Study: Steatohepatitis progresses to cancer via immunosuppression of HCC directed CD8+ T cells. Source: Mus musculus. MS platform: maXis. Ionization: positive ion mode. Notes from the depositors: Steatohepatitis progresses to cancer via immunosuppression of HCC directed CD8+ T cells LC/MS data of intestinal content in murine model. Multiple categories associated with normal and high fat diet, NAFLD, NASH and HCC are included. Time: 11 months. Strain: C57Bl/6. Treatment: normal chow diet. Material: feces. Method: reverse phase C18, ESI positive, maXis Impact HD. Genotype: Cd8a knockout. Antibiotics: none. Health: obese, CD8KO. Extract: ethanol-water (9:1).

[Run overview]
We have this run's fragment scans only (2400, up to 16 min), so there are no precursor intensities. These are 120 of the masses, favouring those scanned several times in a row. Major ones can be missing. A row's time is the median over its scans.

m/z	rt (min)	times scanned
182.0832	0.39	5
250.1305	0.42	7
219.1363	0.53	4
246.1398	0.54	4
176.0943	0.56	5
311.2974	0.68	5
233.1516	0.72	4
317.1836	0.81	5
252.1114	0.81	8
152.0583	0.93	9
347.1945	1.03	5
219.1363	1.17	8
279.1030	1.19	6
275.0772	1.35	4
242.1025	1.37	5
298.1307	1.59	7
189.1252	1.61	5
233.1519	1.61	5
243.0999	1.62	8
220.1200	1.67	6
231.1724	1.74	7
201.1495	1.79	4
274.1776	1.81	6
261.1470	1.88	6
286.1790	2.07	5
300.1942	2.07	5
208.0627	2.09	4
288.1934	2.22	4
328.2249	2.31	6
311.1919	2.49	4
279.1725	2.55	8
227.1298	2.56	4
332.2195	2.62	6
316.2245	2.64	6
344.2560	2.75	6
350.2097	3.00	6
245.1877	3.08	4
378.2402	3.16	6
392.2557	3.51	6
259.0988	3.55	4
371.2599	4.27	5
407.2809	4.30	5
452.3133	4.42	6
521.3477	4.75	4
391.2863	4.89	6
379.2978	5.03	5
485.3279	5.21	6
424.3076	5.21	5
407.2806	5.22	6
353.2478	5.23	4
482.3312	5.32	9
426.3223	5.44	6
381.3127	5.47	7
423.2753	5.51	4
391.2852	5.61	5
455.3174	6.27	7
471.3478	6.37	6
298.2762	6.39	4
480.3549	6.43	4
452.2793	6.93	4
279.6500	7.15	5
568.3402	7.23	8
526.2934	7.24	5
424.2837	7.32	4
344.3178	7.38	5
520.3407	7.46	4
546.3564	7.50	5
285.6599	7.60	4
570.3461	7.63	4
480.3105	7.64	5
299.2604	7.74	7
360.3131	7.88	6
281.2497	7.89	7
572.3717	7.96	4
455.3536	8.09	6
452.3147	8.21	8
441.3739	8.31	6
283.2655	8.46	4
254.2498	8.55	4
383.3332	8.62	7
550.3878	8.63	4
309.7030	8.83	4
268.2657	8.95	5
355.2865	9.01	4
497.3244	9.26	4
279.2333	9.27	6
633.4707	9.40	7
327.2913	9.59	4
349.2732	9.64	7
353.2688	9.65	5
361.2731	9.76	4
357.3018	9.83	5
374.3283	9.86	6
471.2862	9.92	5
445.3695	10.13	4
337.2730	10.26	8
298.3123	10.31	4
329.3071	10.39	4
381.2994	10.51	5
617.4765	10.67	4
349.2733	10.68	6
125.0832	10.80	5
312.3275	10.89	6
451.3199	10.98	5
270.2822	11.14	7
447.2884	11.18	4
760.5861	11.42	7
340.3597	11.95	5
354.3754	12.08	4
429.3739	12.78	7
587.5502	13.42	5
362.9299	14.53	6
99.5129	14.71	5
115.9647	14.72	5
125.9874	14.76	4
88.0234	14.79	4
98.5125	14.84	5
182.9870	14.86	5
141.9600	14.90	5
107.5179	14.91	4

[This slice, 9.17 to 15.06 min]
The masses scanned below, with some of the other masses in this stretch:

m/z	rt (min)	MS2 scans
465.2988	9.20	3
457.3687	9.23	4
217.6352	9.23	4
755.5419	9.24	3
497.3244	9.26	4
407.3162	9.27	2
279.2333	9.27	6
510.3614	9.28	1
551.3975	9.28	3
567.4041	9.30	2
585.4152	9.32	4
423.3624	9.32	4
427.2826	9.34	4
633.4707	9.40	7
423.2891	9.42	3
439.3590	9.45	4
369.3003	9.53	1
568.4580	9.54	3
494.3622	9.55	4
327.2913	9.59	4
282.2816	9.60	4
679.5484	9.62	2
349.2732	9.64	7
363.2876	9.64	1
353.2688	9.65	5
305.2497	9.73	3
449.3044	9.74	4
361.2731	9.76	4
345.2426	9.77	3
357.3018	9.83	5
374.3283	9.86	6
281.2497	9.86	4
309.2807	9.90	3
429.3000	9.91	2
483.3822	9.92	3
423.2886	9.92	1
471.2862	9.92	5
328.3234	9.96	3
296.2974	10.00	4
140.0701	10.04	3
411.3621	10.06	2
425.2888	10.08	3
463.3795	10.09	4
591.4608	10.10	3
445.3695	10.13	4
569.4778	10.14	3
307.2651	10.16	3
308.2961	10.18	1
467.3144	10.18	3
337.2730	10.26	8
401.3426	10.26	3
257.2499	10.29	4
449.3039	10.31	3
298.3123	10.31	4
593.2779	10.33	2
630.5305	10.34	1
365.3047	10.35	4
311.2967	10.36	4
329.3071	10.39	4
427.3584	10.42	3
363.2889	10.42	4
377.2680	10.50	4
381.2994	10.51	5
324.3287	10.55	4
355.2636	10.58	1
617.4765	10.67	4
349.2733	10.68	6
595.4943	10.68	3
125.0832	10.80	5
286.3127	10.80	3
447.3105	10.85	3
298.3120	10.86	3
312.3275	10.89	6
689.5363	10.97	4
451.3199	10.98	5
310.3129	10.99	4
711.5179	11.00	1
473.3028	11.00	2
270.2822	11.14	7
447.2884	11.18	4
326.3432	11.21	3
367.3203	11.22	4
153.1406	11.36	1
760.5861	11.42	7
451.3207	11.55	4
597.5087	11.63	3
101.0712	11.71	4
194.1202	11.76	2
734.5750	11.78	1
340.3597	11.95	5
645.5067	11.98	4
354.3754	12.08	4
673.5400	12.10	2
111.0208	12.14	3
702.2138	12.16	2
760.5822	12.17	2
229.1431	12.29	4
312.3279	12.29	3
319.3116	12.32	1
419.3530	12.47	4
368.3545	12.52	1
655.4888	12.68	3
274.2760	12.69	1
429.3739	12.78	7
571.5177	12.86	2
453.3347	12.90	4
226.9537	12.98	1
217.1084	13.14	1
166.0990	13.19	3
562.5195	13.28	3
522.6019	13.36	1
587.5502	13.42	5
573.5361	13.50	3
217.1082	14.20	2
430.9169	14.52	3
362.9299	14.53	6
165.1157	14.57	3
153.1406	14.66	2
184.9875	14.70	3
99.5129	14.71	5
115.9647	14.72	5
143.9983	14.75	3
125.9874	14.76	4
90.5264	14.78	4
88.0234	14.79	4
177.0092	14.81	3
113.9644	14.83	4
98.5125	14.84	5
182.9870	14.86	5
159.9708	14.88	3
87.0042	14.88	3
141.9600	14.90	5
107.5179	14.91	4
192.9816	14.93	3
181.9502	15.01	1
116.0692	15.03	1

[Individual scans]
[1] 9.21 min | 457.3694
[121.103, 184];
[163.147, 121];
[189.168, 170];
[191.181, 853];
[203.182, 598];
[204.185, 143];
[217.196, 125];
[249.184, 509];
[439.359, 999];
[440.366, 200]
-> [M+H]+ of C30H48O3; a weak lead is Oleanolic acid, CC1(C)CCC2(C(=O)O)CCC3(C)C(=CCC4C5(C)CCC(O)C(C)(C)C5CCC43C)C2C1 or something close to it. Class: Prenol lipids.
Possible structures for C30H48O3 [M+H]+ (probability): Oleanolic acid, CC1(C)CCC2(C(=O)O)CCC3(C)C(=CCC4C5(C)CCC(O)C(C)(C)C5CCC43C)C2C1: 0.20; Ursolic acid, CC1CCC2(C(=O)O)CCC3(C)C(=CCC4C5(C)CCC(O)C(C)(C)C5CCC43C)C2C1C: 0.12; Katonic acid, CC1(C(=O)O)CCC2(C)CCC3(C)C(=CCC4C5(C)CCC(O)C(C)(C)C5CCC43C)C2C1: 0.07; Ursolic acid (Malol), CC1CC(C(=O)O)C2CCC3(C)C(=CCC4C5(C)CCC(O)C(C)(C)C5CCC43C)C2C1C: 0.05; Oleanolic Acid (Caryophyllin), CC1(C)CC(C(=O)O)C2CCC3(C)C(=CCC4C5(C)CCC(O)C(C)(C)C5CCC43C)C2C1: 0.05; something else: 0.51

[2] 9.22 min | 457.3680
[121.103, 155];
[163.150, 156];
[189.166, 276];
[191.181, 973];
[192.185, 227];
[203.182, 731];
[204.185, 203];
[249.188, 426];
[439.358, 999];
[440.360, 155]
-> Assigned product ions: 439.358 C30H47O2+, 249.188 C16H25O2+, 203.182 C15H23+, 191.181 C14H23+. [M+H]+ of C30H48O3; a weak lead is Oleanolic acid, CC1(C)CCC2(C(=O)O)CCC3(C)C(=CCC4C5(C)CCC(O)C(C)(C)C5CCC43C)C2C1 or something close to it. Class: Prenol lipids.
Possible structures for C30H48O3 [M+H]+ (probability): Oleanolic acid, CC1(C)CCC2(C(=O)O)CCC3(C)C(=CCC4C5(C)CCC(O)C(C)(C)C5CCC43C)C2C1: 0.20; Ursolic acid, CC1CCC2(C(=O)O)CCC3(C)C(=CCC4C5(C)CCC(O)C(C)(C)C5CCC43C)C2C1C: 0.12; Katonic acid, CC1(C(=O)O)CCC2(C)CCC3(C)C(=CCC4C5(C)CCC(O)C(C)(C)C5CCC43C)C2C1: 0.07; Ursolic acid (Malol), CC1CC(C(=O)O)C2CCC3(C)C(=CCC4C5(C)CCC(O)C(C)(C)C5CCC43C)C2C1C: 0.05; Oleanolic Acid (Caryophyllin), CC1(C)CC(C(=O)O)C2CCC3(C)C(=CCC4C5(C)CCC(O)C(C)(C)C5CCC43C)C2C1: 0.05; something else: 0.51

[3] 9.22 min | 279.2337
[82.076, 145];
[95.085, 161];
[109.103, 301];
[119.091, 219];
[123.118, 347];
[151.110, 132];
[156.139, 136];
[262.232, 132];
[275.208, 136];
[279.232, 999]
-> Fragments: 123.118 C9H15+, 109.103 C8H13+, 95.085 C7H11+. A weak lead: FA 18:3, C18H30O2, [M+H]+.

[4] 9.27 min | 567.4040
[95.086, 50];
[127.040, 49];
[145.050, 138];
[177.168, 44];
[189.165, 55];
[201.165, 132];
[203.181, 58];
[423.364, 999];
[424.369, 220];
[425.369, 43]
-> Fragment formulas: 423.364 C30H47O+, 145.050 C6H9O4+. Best ion formula, uncertain: C36H55O5+. Class: Prenol lipids.
Possible structures for C36H56O6 [M+H-H2O]+ (probability): CC1=C(O)C(=O)CC(OC2CC(C)(C)CC3C4=CCC5C6(C)CCC(O)C(C)(CO)C6CCC5(C)C4(C)CCC23C)O1: 0.14; something else: 0.86

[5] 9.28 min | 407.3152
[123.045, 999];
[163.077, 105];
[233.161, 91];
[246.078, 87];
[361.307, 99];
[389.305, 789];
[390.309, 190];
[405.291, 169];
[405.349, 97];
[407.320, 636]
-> Likely formula C25H42O4 ([M+H]+, ion C25H43O4+). A better scan would help confirm this.

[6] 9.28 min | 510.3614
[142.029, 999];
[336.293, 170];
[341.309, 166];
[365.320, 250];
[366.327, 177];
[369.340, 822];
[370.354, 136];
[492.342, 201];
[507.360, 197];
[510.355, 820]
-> A weak lead: LPE 20:0, C25H52NO7P, [M+H]+. A better scan would help confirm this.

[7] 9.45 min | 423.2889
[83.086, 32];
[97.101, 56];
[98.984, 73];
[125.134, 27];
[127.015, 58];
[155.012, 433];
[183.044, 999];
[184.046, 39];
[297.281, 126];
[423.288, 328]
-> Best ion formula, uncertain: C21H44O6P+. A better scan would help confirm this.

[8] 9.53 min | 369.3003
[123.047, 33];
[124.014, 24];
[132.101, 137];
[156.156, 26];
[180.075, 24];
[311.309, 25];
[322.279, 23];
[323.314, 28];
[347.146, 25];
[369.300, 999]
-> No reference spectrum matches. Formula: undetermined.

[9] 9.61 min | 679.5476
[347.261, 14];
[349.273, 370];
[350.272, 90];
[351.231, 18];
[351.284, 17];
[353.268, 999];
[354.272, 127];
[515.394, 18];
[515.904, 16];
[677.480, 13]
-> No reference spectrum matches. Candidate ion formulas, none certain: C41H76O5P+ 0.09.

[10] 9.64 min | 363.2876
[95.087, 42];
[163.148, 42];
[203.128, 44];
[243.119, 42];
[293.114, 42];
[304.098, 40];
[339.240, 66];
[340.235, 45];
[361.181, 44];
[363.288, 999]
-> Best ion formula, uncertain: C23H39O3+. A better scan would help confirm this.

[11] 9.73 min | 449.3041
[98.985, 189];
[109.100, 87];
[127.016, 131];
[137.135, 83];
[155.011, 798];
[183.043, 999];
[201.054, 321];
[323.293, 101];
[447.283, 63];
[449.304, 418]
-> Fragment formulas: 323.293 C21H39O2+, 155.011 C3H8O5P+, 137.135 C10H17+, 127.016 C2H8O4P+, 109.100 C8H13+, 98.985 H4O4P+. Best ion formula, uncertain: C23H46O6P+.
Possible structures for C23H45O6P [M+H]+ (probability): CCCCCC=CCC=CCCCCCCCCOCC(O)COP(=O)(O)OCC (in silico): 0.10; CCCCCCCCC=CCCCCCCCC1OCC(COP(=O)(OC)OC)O1: 0.05; something else: 0.85

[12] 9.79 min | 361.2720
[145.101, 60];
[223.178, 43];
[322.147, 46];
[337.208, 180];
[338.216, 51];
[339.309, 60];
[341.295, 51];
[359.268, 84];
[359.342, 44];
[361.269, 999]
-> Best ion formula, uncertain: C21H38NaO3+. This ion alone may not settle the call.

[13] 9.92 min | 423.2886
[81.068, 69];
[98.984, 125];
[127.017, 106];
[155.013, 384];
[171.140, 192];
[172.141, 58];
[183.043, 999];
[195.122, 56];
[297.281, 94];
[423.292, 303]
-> Assigned ions: 297.281 C19H37O2+, 171.140 C10H19O2+, 98.984 H4O4P+. Best ion formula, uncertain: C21H44O6P+.
Possible structures for C21H43O6P [M+H]+ (probability): CCCCCCCCCCCCCCCC1OCC(COP(=O)(OC)OC)O1: 0.38; something else: 0.62

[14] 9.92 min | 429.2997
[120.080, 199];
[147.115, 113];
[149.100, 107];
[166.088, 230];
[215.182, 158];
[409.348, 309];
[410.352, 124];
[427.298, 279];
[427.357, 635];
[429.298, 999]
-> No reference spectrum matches. Formula: undetermined.

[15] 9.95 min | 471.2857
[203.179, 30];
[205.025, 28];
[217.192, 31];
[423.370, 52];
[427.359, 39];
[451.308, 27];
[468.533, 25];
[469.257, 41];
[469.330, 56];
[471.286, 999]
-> Best ion formula, uncertain: C23H45NaO6P+. This ion alone may not settle the call.

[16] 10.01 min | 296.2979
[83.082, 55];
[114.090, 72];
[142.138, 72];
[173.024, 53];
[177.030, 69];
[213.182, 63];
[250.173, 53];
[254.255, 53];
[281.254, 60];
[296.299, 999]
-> Best ion formula, uncertain: C19H38NO+. A better scan would help confirm this.

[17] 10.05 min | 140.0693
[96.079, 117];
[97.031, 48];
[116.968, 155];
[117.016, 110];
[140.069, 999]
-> Best ion formula, uncertain: C5H11NNaO2+. This ion alone may not settle the call.

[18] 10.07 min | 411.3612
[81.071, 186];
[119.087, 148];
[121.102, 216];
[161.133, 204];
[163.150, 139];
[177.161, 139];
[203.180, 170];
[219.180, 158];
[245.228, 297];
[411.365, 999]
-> Best ion formula, uncertain: C29H47O+. A better scan would help confirm this.

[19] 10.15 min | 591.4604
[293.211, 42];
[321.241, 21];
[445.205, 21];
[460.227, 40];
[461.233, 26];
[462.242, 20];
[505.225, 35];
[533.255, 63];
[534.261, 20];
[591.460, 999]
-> Best ion formula, uncertain: C34H64NaO6+.

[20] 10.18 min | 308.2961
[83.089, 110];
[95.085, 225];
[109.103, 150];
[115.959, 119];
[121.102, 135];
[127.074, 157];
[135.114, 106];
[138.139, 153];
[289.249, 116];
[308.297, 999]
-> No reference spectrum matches. Formula: undetermined. Low-mass fragments fit 109.103 C8H13+.

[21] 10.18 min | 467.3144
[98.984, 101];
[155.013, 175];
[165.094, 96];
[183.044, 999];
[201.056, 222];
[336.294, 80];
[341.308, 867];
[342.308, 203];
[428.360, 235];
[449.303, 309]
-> Assigned product ions: 449.303 C23H46O6P+, 341.308 C21H41O3+, 165.094 C10H13O2+, 98.984 H4O4P+. Likely formula C23H47O7P ([M+H]+, ion C23H48O7P+).
Possible structures for C23H47O7P [M+H]+ (probability): CCCCCCCCCCCCCCCCCC(=O)OCC(O)COP(=O)(O)OCC (in silico): 0.15; CCCCCCCCCCCCCCCCCC(=O)OCC(O)COP(=O)(OC)OC (in silico): 0.06; something else: 0.79

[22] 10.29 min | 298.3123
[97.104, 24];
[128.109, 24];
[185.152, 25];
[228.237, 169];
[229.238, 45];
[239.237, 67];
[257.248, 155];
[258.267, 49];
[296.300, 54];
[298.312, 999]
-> Best ion formula, uncertain: C19H40NO+.

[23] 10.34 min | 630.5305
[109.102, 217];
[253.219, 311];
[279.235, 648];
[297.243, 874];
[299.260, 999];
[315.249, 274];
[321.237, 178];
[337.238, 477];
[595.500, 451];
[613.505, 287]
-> Assigned product ions: 299.260 C18H35O3+, 297.243 C18H33O3+. Best ion formula, uncertain: C36H72NO7+.

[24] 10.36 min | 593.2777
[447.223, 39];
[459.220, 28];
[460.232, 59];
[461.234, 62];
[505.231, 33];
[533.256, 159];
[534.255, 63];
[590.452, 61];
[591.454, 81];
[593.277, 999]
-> Best ion formula, uncertain: C35H37N4O5+. A better scan would help confirm this.

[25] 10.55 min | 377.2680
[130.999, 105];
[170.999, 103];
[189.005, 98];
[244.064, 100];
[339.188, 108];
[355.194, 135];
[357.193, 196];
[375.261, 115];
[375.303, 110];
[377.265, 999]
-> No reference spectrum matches. Formula: undetermined.

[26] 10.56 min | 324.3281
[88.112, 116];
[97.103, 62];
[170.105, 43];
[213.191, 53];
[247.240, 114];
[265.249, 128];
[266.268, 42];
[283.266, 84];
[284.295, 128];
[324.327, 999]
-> Best ion formula, uncertain: C21H42NO+. A better scan would help confirm this.

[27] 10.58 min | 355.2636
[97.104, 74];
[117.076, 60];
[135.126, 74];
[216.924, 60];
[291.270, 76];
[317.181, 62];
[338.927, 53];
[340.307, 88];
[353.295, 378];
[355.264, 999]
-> Best ion formula, uncertain: C22H36NaO2+. This ion alone may not settle the call.

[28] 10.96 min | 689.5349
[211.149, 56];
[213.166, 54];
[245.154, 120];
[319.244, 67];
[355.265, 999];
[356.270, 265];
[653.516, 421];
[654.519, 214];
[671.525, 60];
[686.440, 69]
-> Assigned product ions: 653.516 C42H69O5+, 355.265 C24H35O2+. Likely formula C42H72O7 ([M+H]+, ion C42H73O7+). Class: Steroids and steroid derivatives.
Possible structures for C42H72O7 [M+H]+ (probability): CCCCCCC(O)CC=CCCCCCCCC(=O)OC1CCC2(C)C(C1)CC(O)C1C2CC(O)C2(C)C(C(C)CCC(=O)O)CCC12 (in silico): 0.11; something else: 0.89

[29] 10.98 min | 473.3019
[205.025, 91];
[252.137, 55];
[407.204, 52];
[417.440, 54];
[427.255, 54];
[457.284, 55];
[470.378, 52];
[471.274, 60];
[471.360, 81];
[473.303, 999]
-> Best ion formula, uncertain: C23H47NaO6P+. This ion alone may not settle the call.

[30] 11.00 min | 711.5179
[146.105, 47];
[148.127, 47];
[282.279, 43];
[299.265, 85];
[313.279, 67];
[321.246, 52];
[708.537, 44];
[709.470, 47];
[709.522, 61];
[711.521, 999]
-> Comes out with scan 28, and the two masses fit one molecule, C42H72O7, as [M+H]+ there and [M+Na]+ here. So this ion is probably C42H72NaO7+.

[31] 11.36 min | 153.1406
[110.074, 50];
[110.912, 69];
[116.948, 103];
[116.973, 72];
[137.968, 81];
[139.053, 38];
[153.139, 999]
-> Best ion formula, uncertain: C9H17N2+. A better scan would help confirm this.

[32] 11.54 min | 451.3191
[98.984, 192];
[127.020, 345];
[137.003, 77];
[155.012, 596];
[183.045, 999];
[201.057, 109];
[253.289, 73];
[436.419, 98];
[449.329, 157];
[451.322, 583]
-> Best ion formula, uncertain: C23H48O6P+. A better scan would help confirm this.

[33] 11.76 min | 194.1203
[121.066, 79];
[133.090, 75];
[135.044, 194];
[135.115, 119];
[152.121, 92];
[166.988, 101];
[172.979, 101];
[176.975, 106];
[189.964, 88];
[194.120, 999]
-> Best ion formula, uncertain: C11H16NO2+. A better scan would help confirm this.

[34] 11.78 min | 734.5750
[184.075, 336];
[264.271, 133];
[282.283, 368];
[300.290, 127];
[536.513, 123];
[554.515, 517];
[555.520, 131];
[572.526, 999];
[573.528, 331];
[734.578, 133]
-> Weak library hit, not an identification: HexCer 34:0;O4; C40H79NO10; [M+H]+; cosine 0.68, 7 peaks. Candidate ion formulas, none certain: C47H76NO5+ 0.21. Neutral losses: C6H10O5 to 572.526, C6H12O6 to 554.515.

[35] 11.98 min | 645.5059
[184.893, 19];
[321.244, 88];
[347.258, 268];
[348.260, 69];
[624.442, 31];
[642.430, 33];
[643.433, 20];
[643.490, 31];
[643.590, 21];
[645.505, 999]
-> Best ion formula, uncertain: C40H69O6+. A better scan would help confirm this.

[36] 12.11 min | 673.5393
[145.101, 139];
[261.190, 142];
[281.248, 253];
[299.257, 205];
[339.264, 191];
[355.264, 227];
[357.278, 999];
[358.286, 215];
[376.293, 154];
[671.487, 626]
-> [M+H]+ of C42H72O6; a weak lead is CCCCCCCCC=CCCCCCCCC(=O)OC1CCC2(C)C(C1)CC(O)C1C2CC(O)C2(C)C(C(C)CCC(=O)O)CCC12 or something close to it. A better scan would help confirm this.

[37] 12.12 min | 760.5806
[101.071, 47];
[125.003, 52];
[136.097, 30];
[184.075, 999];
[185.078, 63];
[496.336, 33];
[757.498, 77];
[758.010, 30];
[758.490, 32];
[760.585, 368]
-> Probably PC 34:1, C42H82NO8P, as [M+H]+. A better scan would help confirm this.

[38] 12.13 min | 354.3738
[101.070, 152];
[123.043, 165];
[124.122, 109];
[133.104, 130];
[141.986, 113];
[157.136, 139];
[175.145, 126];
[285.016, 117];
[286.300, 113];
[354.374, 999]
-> The ion is C23H48NO+. A better scan would help confirm this. Some main peaks are unassigned, so the spectrum may be mixed.

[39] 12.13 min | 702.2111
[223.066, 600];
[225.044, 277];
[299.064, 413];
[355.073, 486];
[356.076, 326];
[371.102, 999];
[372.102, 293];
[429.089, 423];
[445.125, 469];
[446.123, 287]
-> Likely siloxane background ion.

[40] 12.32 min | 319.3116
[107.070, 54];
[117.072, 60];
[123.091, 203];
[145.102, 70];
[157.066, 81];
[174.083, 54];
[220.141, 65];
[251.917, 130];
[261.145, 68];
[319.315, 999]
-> Best ion formula, uncertain: C21H39N2+. A better scan would help confirm this.

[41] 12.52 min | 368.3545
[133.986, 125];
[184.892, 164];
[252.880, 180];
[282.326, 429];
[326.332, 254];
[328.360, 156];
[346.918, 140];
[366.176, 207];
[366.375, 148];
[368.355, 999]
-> Best ion formula, uncertain: C23H46NO2+. A better scan would help confirm this.

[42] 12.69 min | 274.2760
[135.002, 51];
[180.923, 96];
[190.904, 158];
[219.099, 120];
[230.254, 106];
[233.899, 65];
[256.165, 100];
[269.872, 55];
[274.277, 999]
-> Best ion formula, uncertain: C16H36NO2+.

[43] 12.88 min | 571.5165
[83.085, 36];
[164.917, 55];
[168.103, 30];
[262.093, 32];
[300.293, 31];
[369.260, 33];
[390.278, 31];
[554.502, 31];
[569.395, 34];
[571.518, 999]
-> Best ion formula, uncertain: C35H68N2NaO2+. This ion alone may not settle the call.

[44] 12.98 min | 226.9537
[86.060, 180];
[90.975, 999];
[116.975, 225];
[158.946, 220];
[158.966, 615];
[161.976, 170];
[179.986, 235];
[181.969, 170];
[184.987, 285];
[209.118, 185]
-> Likely salt cluster ion. A better scan would help confirm this.

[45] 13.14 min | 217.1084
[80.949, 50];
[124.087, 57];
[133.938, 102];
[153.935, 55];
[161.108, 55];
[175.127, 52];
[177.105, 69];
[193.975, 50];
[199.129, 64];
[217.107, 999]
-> Likely inorganic or metal-containing ion. A better scan would help confirm this.

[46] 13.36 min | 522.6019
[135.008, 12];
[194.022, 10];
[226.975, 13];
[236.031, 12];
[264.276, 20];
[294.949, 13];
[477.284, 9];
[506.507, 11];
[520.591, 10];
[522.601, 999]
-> Best ion formula, uncertain: C36H76N+. A better scan would help confirm this.

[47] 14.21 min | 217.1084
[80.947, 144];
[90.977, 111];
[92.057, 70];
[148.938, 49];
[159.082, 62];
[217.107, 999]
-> Likely inorganic or metal-containing ion. A better scan would help confirm this.

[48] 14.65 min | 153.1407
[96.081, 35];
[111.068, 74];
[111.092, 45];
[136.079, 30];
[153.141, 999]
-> The ion is C9H17N2+. A better scan would help confirm this.

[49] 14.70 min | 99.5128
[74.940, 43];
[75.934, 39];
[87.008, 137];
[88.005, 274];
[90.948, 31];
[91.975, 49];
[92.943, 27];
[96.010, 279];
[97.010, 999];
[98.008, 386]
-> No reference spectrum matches. Formula: undetermined.

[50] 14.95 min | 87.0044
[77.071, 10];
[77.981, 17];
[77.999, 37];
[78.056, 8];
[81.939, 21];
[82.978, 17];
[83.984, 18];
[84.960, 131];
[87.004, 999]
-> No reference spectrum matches. Formula: undetermined.

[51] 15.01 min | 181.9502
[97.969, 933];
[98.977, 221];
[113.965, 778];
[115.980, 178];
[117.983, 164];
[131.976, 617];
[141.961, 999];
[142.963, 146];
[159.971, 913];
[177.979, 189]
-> Likely inorganic or metal-containing ion.

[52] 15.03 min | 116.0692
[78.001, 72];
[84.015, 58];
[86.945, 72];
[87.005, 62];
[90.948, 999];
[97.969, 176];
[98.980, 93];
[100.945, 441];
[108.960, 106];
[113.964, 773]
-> Best ion formula, uncertain: C5H10NO2+. Some main peaks are unassigned, so the spectrum may be mixed.

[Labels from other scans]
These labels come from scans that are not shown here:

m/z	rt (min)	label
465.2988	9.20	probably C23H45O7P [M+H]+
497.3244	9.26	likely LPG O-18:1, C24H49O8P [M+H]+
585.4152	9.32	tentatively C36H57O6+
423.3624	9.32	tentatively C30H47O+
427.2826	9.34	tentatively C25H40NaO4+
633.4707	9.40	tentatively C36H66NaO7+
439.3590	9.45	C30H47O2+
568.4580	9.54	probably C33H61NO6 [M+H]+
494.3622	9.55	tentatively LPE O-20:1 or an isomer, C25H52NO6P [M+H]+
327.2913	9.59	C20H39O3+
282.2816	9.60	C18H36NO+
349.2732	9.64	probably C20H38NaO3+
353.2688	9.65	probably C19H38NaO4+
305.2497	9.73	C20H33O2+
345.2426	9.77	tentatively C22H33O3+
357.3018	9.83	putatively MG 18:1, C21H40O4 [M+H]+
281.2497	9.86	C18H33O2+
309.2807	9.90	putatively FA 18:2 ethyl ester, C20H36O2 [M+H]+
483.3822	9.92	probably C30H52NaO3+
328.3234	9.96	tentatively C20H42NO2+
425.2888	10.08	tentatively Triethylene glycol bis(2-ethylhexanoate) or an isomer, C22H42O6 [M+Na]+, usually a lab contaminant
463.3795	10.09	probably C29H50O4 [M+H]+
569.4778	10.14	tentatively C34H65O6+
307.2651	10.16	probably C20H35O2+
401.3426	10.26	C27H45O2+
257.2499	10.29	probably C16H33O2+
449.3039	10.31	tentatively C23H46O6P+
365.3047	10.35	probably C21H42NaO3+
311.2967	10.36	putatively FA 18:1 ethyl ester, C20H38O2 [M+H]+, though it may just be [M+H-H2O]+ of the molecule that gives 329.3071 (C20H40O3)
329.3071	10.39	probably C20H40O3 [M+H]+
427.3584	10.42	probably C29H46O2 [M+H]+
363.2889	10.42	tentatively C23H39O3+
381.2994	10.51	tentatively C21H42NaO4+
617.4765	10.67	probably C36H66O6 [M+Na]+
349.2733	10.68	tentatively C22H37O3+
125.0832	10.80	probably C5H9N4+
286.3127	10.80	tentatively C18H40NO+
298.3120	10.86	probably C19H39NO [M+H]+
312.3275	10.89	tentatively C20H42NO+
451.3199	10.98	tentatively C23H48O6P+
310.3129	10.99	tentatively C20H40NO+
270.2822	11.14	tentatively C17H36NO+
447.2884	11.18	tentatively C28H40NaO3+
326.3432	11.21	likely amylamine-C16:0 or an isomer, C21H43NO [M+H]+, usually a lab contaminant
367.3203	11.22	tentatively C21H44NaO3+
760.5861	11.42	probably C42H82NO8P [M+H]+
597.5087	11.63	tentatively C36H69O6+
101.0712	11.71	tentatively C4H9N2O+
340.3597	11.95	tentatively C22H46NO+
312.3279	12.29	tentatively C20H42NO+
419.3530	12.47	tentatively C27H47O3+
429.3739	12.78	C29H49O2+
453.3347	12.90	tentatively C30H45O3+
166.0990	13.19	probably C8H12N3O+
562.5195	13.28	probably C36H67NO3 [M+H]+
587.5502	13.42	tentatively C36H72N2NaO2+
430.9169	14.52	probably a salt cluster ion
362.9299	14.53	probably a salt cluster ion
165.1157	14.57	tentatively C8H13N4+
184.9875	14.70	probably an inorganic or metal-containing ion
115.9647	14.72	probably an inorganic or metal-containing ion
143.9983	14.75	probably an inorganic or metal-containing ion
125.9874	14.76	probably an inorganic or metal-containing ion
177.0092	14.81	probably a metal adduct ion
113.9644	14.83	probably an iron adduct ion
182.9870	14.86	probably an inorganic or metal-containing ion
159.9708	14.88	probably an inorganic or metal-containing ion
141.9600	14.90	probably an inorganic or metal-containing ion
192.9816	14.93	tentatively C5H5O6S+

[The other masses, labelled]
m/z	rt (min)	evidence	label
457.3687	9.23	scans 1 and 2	tentatively Oleanolic acid or an isomer, C30H48O3 [M+H]+
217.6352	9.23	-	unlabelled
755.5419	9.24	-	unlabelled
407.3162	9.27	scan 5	probably C25H42O4 [M+H]+
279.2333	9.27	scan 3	tentatively FA 18:3, C18H30O2 [M+H]+
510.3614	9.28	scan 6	tentatively LPE 20:0, C25H52NO7P [M+H]+
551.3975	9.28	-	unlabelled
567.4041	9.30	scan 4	tentatively C36H55O5+
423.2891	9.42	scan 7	tentatively C21H44O6P+
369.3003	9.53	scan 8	unlabelled
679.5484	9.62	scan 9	unlabelled
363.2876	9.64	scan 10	tentatively C23H39O3+
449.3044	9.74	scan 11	tentatively C23H46O6P+
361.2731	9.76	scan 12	tentatively C21H38NaO3+
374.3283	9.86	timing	probably [M+NH4]+ of the molecule that gives 357.3018 (putatively MG 18:1)
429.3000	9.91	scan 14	unlabelled
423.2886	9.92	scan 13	tentatively C21H44O6P+
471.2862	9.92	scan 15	tentatively C23H45NaO6P+
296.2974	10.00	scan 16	tentatively C19H38NO+
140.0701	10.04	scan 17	tentatively C5H11NNaO2+
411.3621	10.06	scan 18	tentatively C29H47O+
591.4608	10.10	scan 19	tentatively C34H64NaO6+
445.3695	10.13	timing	probably [M+H-H2O]+ of the molecule that gives 463.3795 (C29H50O4)
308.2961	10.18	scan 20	unlabelled
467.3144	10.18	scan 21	probably C23H47O7P [M+H]+
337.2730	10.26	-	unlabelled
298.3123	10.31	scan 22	tentatively C19H40NO+
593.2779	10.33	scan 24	tentatively C35H37N4O5+
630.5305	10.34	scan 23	tentatively C36H72NO7+
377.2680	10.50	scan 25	unlabelled
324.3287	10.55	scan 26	tentatively C21H42NO+
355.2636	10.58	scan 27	tentatively C22H36NaO2+
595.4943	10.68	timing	probably [M+H]+ of the molecule that gives 617.4765 (C36H66O6)
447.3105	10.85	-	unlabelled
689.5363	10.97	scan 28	probably C42H72O7 [M+H]+
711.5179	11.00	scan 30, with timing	probably [M+Na]+ of the molecule that gives 689.5363 (C42H72O7)
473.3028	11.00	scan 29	tentatively C23H47NaO6P+
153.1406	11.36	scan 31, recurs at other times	tentatively C9H17N2+ (perhaps background, or a peak's tail)
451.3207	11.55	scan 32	tentatively C23H48O6P+
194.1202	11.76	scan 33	tentatively C11H16NO2+
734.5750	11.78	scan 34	unlabelled
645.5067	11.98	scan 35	tentatively C40H69O6+
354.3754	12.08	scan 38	probably C23H48NO+ (the spectrum may be mixed)
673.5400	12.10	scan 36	tentatively CCCCCCCCC=CCCCCCCCC(=O)OC1CCC2(C)C(C1)CC(O)C1C2CC(O)C2(C)C(C(C)CCC(=O)O)CCC12 or an isomer, C42H72O6 [M+H]+
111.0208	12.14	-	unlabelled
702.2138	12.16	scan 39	probably a siloxane background ion
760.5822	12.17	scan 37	likely PC 34:1, C42H82NO8P [M+H]+
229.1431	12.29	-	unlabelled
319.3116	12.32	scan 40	tentatively C21H39N2+
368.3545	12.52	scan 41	tentatively C23H46NO2+
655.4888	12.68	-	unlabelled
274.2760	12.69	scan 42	tentatively C16H36NO2+
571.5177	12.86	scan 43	tentatively C35H68N2NaO2+
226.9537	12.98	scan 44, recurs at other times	probably a salt cluster ion (perhaps background, or a peak's tail)
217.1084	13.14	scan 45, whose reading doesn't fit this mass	unlabelled
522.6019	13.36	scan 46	tentatively C36H76N+
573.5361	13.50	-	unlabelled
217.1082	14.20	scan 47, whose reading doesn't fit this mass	unlabelled
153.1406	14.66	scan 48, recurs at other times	probably C9H17N2+ (perhaps background, or a peak's tail)
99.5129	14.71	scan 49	unlabelled
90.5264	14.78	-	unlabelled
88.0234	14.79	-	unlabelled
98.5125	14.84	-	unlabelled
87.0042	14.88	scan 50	unlabelled
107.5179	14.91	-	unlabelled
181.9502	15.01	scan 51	probably an inorganic or metal-containing ion
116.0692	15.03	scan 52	tentatively C5H10NO2+ (the spectrum may be mixed)

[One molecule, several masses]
- At 9.83 min, 2 masses probably come from one molecule, putatively MG 18:1 (C21H40O4): 357.3018 [M+H]+ and 374.3283 [M+NH4]+.
- At 10.09 min, 2 masses probably come from one molecule, C29H50O4: 463.3795 [M+H]+ and 445.3695 [M+H-H2O]+.
- At 10.67 min, 2 masses probably come from one molecule, C36H66O6: 617.4765 [M+Na]+ and 595.4943 [M+H]+.
- At 10.97 min, 2 masses probably come from one molecule, C42H72O7: 689.5363 [M+H]+ and 711.5179 [M+Na]+.